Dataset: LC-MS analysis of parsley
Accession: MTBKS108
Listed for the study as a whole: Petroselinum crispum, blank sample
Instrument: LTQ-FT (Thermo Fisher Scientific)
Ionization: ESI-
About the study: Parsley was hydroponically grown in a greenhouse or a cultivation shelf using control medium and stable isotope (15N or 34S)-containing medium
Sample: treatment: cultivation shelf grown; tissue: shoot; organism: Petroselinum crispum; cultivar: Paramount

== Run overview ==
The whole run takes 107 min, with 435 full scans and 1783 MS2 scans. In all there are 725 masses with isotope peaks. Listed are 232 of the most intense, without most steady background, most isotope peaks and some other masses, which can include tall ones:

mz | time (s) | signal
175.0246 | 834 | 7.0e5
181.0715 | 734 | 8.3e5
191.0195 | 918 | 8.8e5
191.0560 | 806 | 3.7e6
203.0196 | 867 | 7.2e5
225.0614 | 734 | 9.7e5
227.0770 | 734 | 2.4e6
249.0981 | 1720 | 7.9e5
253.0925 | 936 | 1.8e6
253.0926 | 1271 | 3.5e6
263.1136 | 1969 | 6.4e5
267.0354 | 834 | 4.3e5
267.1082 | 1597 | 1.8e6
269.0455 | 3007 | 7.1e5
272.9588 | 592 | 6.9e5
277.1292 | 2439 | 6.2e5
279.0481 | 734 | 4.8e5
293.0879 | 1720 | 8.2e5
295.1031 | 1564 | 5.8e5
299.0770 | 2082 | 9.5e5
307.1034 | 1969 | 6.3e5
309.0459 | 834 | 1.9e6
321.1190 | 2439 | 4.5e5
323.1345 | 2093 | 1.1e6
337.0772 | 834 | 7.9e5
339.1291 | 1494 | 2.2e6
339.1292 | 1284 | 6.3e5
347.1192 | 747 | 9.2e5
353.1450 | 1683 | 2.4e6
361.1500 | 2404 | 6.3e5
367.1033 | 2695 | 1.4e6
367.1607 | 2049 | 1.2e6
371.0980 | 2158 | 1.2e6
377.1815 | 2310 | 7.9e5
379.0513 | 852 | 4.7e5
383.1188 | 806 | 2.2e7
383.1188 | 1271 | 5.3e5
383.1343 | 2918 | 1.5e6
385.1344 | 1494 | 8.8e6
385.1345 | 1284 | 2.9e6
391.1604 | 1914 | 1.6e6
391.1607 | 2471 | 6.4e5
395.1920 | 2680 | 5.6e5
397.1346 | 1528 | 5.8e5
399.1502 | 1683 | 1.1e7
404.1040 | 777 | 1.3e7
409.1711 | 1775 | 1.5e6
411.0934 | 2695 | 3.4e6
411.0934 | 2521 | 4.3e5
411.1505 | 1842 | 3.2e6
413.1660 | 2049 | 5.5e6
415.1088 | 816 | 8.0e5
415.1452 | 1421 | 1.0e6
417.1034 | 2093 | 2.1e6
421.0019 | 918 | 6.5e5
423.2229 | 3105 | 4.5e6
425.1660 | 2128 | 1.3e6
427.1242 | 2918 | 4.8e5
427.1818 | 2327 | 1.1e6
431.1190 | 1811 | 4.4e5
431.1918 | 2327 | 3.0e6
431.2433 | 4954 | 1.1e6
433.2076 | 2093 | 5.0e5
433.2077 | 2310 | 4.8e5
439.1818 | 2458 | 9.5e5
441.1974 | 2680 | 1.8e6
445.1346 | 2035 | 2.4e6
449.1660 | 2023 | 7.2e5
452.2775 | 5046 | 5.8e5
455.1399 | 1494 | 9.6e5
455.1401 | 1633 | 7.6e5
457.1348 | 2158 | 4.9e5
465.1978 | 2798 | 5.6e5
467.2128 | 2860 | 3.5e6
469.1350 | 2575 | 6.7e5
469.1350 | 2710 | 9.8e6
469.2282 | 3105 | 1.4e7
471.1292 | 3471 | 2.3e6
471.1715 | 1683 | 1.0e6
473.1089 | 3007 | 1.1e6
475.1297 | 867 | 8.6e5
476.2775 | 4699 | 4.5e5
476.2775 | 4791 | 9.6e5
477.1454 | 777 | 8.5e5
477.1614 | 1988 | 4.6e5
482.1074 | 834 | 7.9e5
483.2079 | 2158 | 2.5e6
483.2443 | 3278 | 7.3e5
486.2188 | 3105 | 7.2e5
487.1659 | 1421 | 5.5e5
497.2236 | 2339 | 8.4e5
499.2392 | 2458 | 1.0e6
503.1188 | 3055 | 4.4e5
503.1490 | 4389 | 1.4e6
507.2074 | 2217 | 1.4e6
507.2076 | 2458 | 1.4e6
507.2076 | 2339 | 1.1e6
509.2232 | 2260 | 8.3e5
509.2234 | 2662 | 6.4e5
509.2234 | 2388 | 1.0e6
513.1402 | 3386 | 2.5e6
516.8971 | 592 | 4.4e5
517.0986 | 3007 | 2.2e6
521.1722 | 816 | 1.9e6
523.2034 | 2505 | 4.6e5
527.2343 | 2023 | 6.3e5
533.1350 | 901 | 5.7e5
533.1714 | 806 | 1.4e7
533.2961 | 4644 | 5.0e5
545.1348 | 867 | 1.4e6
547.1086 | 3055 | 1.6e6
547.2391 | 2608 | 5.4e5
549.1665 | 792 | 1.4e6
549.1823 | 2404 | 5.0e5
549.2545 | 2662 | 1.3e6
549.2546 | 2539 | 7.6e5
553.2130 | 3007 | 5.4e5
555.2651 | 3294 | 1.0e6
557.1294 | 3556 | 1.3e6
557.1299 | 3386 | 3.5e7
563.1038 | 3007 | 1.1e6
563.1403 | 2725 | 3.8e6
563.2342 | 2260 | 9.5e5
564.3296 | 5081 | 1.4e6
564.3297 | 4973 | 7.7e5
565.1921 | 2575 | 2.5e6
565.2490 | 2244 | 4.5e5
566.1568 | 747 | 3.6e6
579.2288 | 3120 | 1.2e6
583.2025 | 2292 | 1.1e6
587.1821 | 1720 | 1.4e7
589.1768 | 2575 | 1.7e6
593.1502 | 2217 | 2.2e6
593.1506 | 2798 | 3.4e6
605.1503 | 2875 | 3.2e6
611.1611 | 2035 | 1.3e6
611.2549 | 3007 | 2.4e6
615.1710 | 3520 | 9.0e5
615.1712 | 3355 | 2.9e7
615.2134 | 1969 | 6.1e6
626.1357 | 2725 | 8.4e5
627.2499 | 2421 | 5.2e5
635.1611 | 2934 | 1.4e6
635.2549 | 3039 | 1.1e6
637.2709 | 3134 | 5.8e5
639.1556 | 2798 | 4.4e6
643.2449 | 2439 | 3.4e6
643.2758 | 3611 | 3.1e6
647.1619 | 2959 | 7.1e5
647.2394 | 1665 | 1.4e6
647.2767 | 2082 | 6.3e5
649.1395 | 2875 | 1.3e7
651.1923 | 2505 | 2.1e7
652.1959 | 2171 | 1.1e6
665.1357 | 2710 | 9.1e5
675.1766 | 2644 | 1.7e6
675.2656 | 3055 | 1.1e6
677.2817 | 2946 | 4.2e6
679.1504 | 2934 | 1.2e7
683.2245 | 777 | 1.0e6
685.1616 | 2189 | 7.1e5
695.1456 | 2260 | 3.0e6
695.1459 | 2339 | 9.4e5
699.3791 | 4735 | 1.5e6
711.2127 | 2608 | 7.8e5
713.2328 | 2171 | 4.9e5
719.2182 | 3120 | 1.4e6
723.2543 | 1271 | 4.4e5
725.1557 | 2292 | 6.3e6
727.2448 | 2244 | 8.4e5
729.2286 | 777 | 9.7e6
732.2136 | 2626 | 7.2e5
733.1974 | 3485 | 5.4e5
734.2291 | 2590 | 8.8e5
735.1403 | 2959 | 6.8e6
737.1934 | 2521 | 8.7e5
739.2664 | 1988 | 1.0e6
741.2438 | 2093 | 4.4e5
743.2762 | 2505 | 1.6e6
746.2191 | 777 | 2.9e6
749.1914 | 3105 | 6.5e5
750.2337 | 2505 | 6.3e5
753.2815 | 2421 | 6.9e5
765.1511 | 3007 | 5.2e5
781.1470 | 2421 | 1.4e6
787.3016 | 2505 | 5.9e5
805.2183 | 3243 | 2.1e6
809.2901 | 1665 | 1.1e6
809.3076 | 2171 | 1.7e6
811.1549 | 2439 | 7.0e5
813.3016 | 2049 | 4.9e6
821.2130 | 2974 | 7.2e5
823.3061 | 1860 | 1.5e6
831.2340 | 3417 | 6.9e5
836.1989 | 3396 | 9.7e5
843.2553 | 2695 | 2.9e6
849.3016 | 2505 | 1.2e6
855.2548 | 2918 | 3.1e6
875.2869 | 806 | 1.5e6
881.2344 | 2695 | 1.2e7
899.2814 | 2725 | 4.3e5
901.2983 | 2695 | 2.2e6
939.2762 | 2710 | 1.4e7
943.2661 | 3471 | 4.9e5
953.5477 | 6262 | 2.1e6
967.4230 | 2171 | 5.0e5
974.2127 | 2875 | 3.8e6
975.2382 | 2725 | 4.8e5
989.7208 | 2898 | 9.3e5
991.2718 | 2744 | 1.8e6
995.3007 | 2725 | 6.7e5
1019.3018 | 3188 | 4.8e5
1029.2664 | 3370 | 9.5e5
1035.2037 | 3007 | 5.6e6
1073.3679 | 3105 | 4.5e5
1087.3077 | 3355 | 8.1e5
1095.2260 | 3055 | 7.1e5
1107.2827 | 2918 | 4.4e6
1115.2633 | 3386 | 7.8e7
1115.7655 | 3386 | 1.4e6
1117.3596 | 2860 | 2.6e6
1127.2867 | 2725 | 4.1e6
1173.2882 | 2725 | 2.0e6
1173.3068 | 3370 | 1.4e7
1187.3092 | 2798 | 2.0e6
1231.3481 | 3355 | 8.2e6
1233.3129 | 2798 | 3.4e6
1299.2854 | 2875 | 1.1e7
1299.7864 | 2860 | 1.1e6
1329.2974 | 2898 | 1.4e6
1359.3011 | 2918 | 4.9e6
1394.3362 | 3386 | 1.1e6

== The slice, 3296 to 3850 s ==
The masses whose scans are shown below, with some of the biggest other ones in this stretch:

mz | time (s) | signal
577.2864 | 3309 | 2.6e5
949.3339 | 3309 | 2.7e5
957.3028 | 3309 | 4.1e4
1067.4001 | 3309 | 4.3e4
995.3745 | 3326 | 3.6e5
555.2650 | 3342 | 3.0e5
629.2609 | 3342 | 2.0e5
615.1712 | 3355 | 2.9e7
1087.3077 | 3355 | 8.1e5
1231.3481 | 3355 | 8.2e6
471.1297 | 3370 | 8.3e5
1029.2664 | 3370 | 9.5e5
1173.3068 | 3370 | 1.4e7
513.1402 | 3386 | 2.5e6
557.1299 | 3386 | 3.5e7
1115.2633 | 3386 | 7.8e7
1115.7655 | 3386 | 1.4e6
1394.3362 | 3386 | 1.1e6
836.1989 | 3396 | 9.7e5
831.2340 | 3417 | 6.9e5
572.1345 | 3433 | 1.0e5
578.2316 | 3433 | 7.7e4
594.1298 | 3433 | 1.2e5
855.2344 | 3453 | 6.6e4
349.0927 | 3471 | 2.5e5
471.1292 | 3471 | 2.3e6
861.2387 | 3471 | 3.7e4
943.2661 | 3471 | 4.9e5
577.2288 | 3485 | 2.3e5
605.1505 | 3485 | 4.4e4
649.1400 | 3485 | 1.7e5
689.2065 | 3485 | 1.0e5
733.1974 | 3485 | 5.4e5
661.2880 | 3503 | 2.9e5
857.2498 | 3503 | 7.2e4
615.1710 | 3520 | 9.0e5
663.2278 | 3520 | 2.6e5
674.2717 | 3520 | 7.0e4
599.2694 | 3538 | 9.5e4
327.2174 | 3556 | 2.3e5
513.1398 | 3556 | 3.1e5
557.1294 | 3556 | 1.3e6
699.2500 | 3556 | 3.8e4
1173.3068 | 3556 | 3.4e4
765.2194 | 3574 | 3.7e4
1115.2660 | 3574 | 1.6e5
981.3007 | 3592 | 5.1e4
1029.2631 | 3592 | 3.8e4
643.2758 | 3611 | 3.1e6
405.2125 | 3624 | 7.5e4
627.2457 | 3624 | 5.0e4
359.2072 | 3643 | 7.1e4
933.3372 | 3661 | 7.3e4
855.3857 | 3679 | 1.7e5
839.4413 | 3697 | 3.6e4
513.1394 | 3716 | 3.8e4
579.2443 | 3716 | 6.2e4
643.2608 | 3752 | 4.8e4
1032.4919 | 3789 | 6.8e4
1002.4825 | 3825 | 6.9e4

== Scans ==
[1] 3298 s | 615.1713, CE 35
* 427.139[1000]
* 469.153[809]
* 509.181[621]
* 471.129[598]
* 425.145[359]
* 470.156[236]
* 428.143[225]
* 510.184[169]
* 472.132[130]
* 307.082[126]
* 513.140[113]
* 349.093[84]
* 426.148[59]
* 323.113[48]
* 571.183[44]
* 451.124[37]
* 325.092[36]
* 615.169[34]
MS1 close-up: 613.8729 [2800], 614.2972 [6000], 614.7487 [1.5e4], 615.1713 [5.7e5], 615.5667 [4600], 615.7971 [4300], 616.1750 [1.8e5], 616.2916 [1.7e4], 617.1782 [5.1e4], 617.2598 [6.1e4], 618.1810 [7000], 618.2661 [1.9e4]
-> C30H31O14-; most likely C30H32O14 as [M-H]-. No structure assigned. (p = 0.93).
Annotated peaks:
- 307.082 = C15H15O7-
- 323.113 = C16H19O7-
- 349.093 = C17H17O8-
- 425.145 = C20H25O10- (C10H6O4 lost)
- 427.139 = C23H23O8- (C7H8O6 lost)
- 469.153 = C25H25O9- (C5H6O5 lost)
- 471.129 = C24H23O10- (C6H8O4 lost)
- 509.181 = C28H29O9- (C2H2O5 lost)
- 513.140 = C26H25O11- (C4H6O3 lost)
- 571.183 = C29H31O12- (CO2 lost)
- 615.169 = C30H31O14- (precursor)

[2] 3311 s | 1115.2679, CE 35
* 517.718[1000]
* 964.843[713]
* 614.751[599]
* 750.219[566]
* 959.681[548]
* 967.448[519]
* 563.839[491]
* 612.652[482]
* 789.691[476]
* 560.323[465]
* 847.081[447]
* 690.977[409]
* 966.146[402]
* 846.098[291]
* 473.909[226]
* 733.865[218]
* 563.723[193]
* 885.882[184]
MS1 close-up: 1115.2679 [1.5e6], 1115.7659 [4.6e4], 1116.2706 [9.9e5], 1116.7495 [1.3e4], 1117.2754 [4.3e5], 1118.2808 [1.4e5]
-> Best ion formula, uncertain: C54H51O26-. Another ion of the same compound would help confirm this. Much of the strong signal is not assigned to this ion.

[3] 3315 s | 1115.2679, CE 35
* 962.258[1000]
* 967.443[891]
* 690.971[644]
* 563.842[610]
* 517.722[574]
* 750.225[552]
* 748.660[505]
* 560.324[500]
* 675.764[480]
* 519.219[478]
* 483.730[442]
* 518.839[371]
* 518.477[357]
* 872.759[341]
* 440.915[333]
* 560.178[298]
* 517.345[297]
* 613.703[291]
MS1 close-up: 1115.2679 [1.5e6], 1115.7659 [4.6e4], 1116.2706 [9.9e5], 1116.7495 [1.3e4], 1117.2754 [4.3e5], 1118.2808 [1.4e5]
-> Best ion formula, uncertain: C54H51O26-. Much of the strong signal is not assigned to this ion.

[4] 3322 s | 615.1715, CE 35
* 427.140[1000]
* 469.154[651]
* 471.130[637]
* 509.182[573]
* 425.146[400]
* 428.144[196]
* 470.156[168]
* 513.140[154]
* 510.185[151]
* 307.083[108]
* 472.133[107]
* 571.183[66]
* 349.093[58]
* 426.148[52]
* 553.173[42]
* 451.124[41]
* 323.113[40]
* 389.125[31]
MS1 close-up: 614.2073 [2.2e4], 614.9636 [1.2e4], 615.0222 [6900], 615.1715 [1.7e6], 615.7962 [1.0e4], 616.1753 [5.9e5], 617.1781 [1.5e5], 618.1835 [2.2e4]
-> C30H31O14-; most likely C30H32O14 as [M-H]-. No structure assigned. (p = 0.93).
Annotated peaks:
- 307.083 = C15H15O7-
- 349.093 = C17H17O8-
- 425.146 = C20H25O10- (C10H6O4 lost)
- 427.140 = C23H23O8- (C7H8O6 lost)
- 451.124 = C21H23O11- (C9H8O3 lost)
- 471.130 = C24H23O10- (C6H8O4 lost)
- 509.182 = C28H29O9- (C2H2O5 lost)
- 513.140 = C26H25O11- (C4H6O3 lost)
- 553.173 = C29H29O11- (CH2O3 lost)
- 571.183 = C29H31O12- (CO2 lost)

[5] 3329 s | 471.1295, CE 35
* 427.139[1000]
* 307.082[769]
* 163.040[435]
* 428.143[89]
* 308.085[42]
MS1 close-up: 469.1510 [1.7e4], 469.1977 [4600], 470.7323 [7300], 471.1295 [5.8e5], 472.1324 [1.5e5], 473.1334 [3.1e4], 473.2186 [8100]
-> Ion formula C24H23O10-; adduct and structure open. (p = 1.00).
Annotated peaks:
- 163.040 = C9H7O3-
- 307.082 = C15H15O7- (C9H8O3 lost)
- 427.139 = C23H23O8- (CO2 lost)

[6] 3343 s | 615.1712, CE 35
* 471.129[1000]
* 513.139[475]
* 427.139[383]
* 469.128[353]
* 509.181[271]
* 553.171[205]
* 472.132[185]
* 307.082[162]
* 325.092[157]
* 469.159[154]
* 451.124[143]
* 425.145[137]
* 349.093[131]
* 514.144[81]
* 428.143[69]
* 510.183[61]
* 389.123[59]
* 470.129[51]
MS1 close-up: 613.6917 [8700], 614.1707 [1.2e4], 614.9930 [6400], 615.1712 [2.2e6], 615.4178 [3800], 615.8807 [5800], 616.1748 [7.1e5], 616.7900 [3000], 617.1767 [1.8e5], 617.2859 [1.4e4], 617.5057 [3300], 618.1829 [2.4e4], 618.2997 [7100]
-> C30H31O14-; most likely C30H32O14 as [M-H]-. No structure assigned. (p = 0.95).
Annotated peaks:
- 307.082 = C15H15O7-
- 325.092 = C15H17O8-
- 349.093 = C17H17O8-
- 389.123 = C20H21O8-
- 425.145 = C20H25O10- (C10H6O4 lost)
- 427.139 = C23H23O8- (C7H8O6 lost)
- 451.124 = C21H23O11- (C9H8O3 lost)
- 469.128 = C28H21O7-
- 471.129 = C24H23O10- (C6H8O4 lost)
- 509.181 = C28H29O9- (C2H2O5 lost)
- 513.139 = C26H25O11- (C4H6O3 lost)
- 553.171 = C29H29O11- (CH2O3 lost)
Possible structures for C30H32O14 [M-H]- (probability):
- CC(O)(CC(=O)O)CC(=O)OCC1OC(OC(=O)C=Cc2ccc(O)cc2)C(OC(=O)C=Cc2ccc(O)cc2)C(O)C1O (in silico) (13%)
- not listed (87%)

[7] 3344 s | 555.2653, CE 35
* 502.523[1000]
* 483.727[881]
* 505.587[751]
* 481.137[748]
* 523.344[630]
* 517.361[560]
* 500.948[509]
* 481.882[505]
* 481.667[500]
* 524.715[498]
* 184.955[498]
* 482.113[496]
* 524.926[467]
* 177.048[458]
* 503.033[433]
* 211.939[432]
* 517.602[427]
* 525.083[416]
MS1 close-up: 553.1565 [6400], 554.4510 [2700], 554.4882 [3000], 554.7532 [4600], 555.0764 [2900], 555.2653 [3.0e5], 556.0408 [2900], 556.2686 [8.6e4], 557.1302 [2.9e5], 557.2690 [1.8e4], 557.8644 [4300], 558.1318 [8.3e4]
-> Best ion formula, uncertain: C24H43O14-. Much of the strong signal is not assigned to this ion.

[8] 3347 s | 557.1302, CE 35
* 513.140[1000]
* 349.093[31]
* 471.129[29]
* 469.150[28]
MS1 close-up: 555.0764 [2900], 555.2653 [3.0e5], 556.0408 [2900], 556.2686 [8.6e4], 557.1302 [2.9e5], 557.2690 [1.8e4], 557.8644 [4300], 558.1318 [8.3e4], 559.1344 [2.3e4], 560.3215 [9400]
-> Best ion formula, uncertain: C27H25O13-. (p = 0.60).
Annotated peaks:
- 513.140 = C26H25O11- (CO2 lost)

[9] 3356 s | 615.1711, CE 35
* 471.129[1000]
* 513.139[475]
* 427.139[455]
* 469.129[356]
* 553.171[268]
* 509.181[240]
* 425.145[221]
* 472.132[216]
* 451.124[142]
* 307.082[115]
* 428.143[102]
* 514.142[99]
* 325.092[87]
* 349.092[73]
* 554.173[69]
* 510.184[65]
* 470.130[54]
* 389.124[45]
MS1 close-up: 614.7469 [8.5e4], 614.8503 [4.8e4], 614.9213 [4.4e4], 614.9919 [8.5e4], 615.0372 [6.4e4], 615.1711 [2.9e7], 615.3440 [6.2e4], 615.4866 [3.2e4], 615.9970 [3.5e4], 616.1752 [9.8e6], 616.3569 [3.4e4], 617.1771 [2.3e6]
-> C30H31O14-; most likely C30H32O14 as [M-H]-. No structure assigned. (p = 0.95).
Annotated peaks:
- 307.082 = C15H15O7-
- 325.092 = C15H17O8-
- 349.092 = C17H17O8-
- 389.124 = C20H21O8-
- 425.145 = C20H25O10- (C10H6O4 lost)
- 427.139 = C23H23O8- (C7H8O6 lost)
- 451.124 = C21H23O11- (C9H8O3 lost)
- 469.129 = C28H21O7-
- 471.129 = C24H23O10- (C6H8O4 lost)
- 509.181 = C28H29O9- (C2H2O5 lost)
- 513.139 = C26H25O11- (C4H6O3 lost)
- 553.171 = C29H29O11- (CH2O3 lost)
Possible structures for C30H32O14 [M-H]- (probability):
- CC(O)(CC(=O)O)CC(=O)OCC1OC(OC(=O)C=Cc2ccc(O)cc2)C(OC(=O)C=Cc2ccc(O)cc2)C(O)C1O (in silico) (13%)
- not listed (87%)

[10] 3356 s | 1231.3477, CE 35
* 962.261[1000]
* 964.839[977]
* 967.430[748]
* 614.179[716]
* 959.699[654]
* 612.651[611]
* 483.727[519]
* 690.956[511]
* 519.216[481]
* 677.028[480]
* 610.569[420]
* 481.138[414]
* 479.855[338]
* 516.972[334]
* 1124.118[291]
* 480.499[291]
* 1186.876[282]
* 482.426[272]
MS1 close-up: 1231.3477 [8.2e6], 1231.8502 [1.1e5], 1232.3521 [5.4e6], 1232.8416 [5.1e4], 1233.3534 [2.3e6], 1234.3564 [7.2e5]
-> Best ion formula, uncertain: C60H63O28-. Another ion of the same compound would help confirm this. Much of the strong signal is not assigned to this ion.

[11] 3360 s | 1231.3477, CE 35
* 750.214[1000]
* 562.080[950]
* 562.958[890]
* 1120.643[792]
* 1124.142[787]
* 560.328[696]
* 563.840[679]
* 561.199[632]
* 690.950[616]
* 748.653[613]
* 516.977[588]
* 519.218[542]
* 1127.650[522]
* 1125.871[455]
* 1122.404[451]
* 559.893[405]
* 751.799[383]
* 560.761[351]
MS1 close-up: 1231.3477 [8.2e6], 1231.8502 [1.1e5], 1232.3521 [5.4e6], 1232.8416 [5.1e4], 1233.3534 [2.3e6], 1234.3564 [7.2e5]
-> Best ion formula, uncertain: C60H63O28-. Another ion of the same compound would help confirm this. Much of the strong signal is not assigned to this ion.

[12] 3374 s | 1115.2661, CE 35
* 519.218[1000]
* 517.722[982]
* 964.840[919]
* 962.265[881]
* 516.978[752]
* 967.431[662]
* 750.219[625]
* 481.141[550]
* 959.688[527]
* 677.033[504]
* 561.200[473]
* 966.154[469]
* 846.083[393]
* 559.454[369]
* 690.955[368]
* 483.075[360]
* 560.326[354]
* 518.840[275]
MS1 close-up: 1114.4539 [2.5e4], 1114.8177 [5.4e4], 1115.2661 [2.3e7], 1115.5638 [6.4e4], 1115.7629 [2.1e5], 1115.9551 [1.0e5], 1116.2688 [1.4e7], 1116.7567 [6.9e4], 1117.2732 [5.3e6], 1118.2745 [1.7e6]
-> Best ion formula, uncertain: C54H51O26-. Much of the strong signal is not assigned to this ion.

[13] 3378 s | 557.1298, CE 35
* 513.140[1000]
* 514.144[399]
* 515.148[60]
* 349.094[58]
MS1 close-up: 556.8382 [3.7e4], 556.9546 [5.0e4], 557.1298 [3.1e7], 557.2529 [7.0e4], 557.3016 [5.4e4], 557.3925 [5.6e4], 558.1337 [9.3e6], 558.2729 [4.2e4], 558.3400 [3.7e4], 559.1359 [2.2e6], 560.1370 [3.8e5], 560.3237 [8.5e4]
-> C27H25O13-; most likely C27H26O13 as [M-H]-. No structure assigned. (p = 0.75).
Annotated peaks:
- 349.094 = C17H17O8-
- 513.140 = C26H25O11- (CO2 lost)

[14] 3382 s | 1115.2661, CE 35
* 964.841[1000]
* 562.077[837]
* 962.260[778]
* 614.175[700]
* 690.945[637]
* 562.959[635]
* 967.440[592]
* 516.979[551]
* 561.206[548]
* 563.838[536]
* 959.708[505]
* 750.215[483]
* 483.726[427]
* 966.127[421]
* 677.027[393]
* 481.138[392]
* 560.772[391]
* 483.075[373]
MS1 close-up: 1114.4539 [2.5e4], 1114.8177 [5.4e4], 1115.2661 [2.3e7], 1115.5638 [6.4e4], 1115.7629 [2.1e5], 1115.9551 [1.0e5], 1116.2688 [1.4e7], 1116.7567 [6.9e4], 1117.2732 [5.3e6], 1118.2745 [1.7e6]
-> Best ion formula, uncertain: C54H51O26-. Much of the strong signal is not assigned to this ion.

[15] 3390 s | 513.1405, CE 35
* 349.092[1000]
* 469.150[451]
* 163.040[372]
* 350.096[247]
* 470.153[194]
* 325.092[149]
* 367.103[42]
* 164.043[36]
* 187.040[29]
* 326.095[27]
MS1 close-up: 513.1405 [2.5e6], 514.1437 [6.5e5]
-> This mass peaks at the same time as that of scan 13, which has this ion among its fragments, so it may be a piece broken off in the ion source. From this scan alone: Ion formula C26H25O11-; adduct and structure open. (p = 0.99).
Annotated peaks:
- 163.040 = C9H7O3-
- 325.092 = C15H17O8- (C11H8O3 lost)
- 349.092 = C17H17O8- (C9H8O3 lost)
- 367.103 = C17H19O9- (C9H6O2 lost)
- 469.150 = C25H25O9- (CO2 lost)

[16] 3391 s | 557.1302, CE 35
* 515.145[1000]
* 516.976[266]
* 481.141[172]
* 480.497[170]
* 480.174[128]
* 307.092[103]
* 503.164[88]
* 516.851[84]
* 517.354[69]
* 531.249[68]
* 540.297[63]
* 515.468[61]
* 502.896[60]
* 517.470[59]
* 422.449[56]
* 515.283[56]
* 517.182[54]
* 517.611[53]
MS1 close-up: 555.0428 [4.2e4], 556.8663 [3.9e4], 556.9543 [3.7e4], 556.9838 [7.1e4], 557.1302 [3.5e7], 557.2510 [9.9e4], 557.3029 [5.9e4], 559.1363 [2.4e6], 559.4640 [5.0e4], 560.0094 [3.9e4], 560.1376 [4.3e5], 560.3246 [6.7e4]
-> Best ion formula, uncertain: C27H25O13-. A better scan would help confirm this. Much of the strong signal is not assigned to this ion.

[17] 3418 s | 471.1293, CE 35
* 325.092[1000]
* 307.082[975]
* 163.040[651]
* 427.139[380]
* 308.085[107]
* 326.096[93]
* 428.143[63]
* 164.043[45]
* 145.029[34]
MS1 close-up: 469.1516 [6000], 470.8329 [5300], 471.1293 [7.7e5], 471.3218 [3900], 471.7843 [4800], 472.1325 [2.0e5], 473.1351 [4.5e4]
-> Ion formula C24H23O10-; adduct and structure open. (p = 1.00).
Annotated peaks:
- 163.040 = C9H7O3-
- 307.082 = C15H15O7- (C9H8O3 lost)
- 325.092 = C15H17O8- (C9H6O2 lost)
- 427.139 = C23H23O8- (CO2 lost)

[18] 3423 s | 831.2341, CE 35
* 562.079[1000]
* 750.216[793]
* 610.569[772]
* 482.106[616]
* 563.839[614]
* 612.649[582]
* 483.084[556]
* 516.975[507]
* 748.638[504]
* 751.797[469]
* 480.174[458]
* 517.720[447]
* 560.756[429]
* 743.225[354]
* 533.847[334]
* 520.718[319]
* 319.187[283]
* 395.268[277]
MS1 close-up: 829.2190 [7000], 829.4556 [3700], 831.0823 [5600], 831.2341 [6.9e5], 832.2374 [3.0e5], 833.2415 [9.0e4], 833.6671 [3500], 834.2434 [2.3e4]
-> Best ion formula, uncertain: C39H43O20-. A better scan would help confirm this. Much of the strong signal is not assigned to this ion.

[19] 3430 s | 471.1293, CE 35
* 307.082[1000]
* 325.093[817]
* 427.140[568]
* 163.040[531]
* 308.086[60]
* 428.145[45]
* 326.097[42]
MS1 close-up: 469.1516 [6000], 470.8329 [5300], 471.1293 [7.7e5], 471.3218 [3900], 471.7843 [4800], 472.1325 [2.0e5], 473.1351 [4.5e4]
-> Ion formula C24H23O10-; adduct and structure open. (p = 1.00).
Annotated peaks:
- 163.040 = C9H7O3-
- 307.082 = C15H15O7- (C9H8O3 lost)
- 325.093 = C15H17O8- (C9H6O2 lost)
- 427.140 = C23H23O8- (CO2 lost)

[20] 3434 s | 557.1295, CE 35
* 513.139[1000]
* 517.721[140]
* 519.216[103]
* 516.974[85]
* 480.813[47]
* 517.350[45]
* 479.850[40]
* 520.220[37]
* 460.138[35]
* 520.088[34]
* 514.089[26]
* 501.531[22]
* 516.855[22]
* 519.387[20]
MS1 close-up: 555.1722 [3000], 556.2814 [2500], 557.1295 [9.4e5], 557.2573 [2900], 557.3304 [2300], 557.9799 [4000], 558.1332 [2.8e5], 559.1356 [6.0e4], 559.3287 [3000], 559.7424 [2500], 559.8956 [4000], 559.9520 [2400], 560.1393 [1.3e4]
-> Precursor loses CO2 to 513.139. Candidate ion formulas, none certain: C27H25O13-, score 0.29.

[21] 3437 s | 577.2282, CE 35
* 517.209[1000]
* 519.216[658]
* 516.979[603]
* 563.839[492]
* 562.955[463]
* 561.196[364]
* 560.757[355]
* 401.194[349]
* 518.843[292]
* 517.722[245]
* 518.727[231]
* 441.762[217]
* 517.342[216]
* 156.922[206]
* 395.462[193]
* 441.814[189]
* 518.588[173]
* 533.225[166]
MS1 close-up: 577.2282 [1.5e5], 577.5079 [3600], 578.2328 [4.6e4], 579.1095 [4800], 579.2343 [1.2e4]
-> Best ion formula, uncertain: C29H37O12-. Much of the strong signal is not assigned to this ion.

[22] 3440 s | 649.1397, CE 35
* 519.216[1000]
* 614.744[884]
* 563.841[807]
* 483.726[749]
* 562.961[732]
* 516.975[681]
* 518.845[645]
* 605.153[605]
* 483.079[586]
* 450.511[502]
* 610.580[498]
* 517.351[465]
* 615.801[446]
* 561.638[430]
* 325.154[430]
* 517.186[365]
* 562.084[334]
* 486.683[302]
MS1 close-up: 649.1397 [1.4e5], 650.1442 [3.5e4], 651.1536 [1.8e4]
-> Likely inorganic or metal-containing ion. (p = 0.65)

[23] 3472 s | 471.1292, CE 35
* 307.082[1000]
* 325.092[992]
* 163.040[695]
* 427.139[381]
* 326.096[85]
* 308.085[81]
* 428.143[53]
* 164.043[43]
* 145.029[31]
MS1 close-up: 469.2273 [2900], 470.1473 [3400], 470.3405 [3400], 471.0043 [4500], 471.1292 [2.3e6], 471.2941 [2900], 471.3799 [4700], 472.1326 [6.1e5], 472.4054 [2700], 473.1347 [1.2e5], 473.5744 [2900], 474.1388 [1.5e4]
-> Ion formula C24H23O10-; adduct and structure open. (p = 1.00).
Annotated peaks:
- 163.040 = C9H7O3-
- 307.082 = C15H15O7- (C9H8O3 lost)
- 325.092 = C15H17O8- (C9H6O2 lost)
- 427.139 = C23H23O8- (CO2 lost)

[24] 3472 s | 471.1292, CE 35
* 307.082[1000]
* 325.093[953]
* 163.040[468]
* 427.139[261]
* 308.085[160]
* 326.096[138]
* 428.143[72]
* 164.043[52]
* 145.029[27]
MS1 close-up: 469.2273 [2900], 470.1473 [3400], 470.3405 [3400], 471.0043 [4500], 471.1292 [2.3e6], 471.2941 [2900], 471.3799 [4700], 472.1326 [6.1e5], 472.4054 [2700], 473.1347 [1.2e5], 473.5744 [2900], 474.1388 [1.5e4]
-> Ion formula C24H23O10-; adduct and structure open. (p = 1.00).
Annotated peaks:
- 163.040 = C9H7O3-
- 307.082 = C15H15O7- (C9H8O3 lost)
- 325.093 = C15H17O8- (C9H6O2 lost)
- 427.139 = C23H23O8- (CO2 lost)

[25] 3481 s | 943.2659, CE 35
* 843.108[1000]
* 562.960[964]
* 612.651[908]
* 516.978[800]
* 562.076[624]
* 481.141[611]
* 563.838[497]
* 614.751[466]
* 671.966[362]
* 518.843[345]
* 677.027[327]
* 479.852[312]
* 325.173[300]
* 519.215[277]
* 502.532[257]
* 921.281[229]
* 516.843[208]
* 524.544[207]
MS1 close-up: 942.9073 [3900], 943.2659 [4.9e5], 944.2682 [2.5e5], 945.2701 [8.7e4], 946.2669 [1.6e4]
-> Best ion formula, uncertain: C48H47O20-. A better scan would help confirm this. Much of the strong signal is not assigned to this ion.

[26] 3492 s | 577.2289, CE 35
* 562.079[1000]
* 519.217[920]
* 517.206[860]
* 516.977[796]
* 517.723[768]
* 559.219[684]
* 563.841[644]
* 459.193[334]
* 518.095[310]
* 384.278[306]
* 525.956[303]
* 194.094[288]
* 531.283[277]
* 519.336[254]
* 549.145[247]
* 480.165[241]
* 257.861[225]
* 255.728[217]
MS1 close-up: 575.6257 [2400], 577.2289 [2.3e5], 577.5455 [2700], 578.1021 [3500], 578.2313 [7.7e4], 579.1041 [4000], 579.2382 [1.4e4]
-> Best ion formula, uncertain: C29H37O12-. Much of the strong signal is not assigned to this ion.

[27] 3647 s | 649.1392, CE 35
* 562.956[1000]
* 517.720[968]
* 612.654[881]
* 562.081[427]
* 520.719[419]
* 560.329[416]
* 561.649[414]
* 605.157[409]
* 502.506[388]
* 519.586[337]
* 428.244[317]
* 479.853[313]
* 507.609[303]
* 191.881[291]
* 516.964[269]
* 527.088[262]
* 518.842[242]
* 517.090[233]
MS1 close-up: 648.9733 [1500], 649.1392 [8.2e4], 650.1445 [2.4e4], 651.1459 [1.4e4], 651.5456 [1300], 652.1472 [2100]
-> Likely inorganic or metal-containing ion. (p = 0.65)

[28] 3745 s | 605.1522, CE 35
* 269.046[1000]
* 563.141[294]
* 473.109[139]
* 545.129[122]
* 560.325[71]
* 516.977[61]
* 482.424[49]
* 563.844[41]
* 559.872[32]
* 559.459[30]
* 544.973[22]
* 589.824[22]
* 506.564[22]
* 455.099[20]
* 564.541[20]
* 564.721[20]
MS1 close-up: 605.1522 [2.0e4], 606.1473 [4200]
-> Precursor loses C2H2O to 563.141, C5H8O4 to 473.109. Candidate ion formulas, none certain: C28H29O15-, score 0.69. Top candidate: [M-H]- of C28H30O15. If C28H29O15-: assigned ions: 563.141 C26H27O14-, 545.129 C26H25O13-, 473.109 C23H21O11-, 269.046 C15H9O5-.

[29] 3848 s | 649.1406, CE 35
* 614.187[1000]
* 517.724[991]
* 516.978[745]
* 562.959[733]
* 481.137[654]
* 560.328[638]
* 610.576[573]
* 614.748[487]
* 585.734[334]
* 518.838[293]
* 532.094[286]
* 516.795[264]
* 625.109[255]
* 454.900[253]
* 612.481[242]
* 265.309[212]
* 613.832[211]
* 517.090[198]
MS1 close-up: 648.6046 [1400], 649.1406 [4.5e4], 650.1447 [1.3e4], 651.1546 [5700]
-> Best ion formula, uncertain: C29H29O17-. Much of the strong signal is not assigned to this ion.

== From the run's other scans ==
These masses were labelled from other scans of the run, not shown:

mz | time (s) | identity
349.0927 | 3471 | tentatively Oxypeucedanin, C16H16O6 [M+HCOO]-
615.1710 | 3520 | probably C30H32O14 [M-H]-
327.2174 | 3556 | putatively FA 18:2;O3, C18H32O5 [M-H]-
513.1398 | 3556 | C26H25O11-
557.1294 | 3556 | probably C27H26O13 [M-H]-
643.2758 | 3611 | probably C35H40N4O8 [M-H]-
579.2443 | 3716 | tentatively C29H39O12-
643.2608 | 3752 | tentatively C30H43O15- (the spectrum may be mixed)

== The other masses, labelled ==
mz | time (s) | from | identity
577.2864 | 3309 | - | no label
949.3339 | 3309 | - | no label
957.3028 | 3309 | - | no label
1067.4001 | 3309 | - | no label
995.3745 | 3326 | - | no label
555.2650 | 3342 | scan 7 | tentatively C24H43O14- (the spectrum may be mixed)
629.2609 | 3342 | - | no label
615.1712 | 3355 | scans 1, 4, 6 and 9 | probably C30H32O14 [M-H]-
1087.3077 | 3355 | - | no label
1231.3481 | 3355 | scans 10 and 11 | tentatively C60H63O28- (the spectrum may be mixed)
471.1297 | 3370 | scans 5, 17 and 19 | C24H23O10-
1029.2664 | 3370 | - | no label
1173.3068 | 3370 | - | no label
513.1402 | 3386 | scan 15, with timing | C26H25O11-, probably an in-source fragment of the molecule that gives 557.1299 (C27H26O13)
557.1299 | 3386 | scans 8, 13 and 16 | probably C27H26O13 [M-H]-
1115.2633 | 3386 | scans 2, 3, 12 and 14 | tentatively C54H51O26- (the spectrum may be mixed)
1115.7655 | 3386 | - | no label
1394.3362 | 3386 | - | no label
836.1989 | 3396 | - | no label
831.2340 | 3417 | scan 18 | tentatively C39H43O20- (the spectrum may be mixed)
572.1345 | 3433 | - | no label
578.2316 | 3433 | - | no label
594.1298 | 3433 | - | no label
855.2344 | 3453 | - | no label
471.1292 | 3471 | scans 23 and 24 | C24H23O10-
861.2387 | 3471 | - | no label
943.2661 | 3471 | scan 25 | tentatively C48H47O20- (the spectrum may be mixed)
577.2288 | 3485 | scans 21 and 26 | tentatively C29H37O12- (the spectrum may be mixed)
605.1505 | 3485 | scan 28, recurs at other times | no label (perhaps background, or a peak's tail)
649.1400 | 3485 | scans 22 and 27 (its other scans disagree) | probably an inorganic or metal-containing ion
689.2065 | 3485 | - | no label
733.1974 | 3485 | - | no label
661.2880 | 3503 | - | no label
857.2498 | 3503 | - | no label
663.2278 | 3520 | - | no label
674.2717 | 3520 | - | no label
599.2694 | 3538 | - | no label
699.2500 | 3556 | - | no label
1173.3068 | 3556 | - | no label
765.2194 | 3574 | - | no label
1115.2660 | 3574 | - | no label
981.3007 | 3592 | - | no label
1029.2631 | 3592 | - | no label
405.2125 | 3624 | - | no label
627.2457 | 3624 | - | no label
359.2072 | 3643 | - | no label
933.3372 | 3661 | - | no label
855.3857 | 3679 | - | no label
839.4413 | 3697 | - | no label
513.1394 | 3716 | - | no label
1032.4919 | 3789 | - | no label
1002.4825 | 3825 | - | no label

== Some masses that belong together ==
- At 3386 s, 2 masses probably come from one molecule, C27H26O13: 557.1299 [M-H]- and 513.1402 fragment.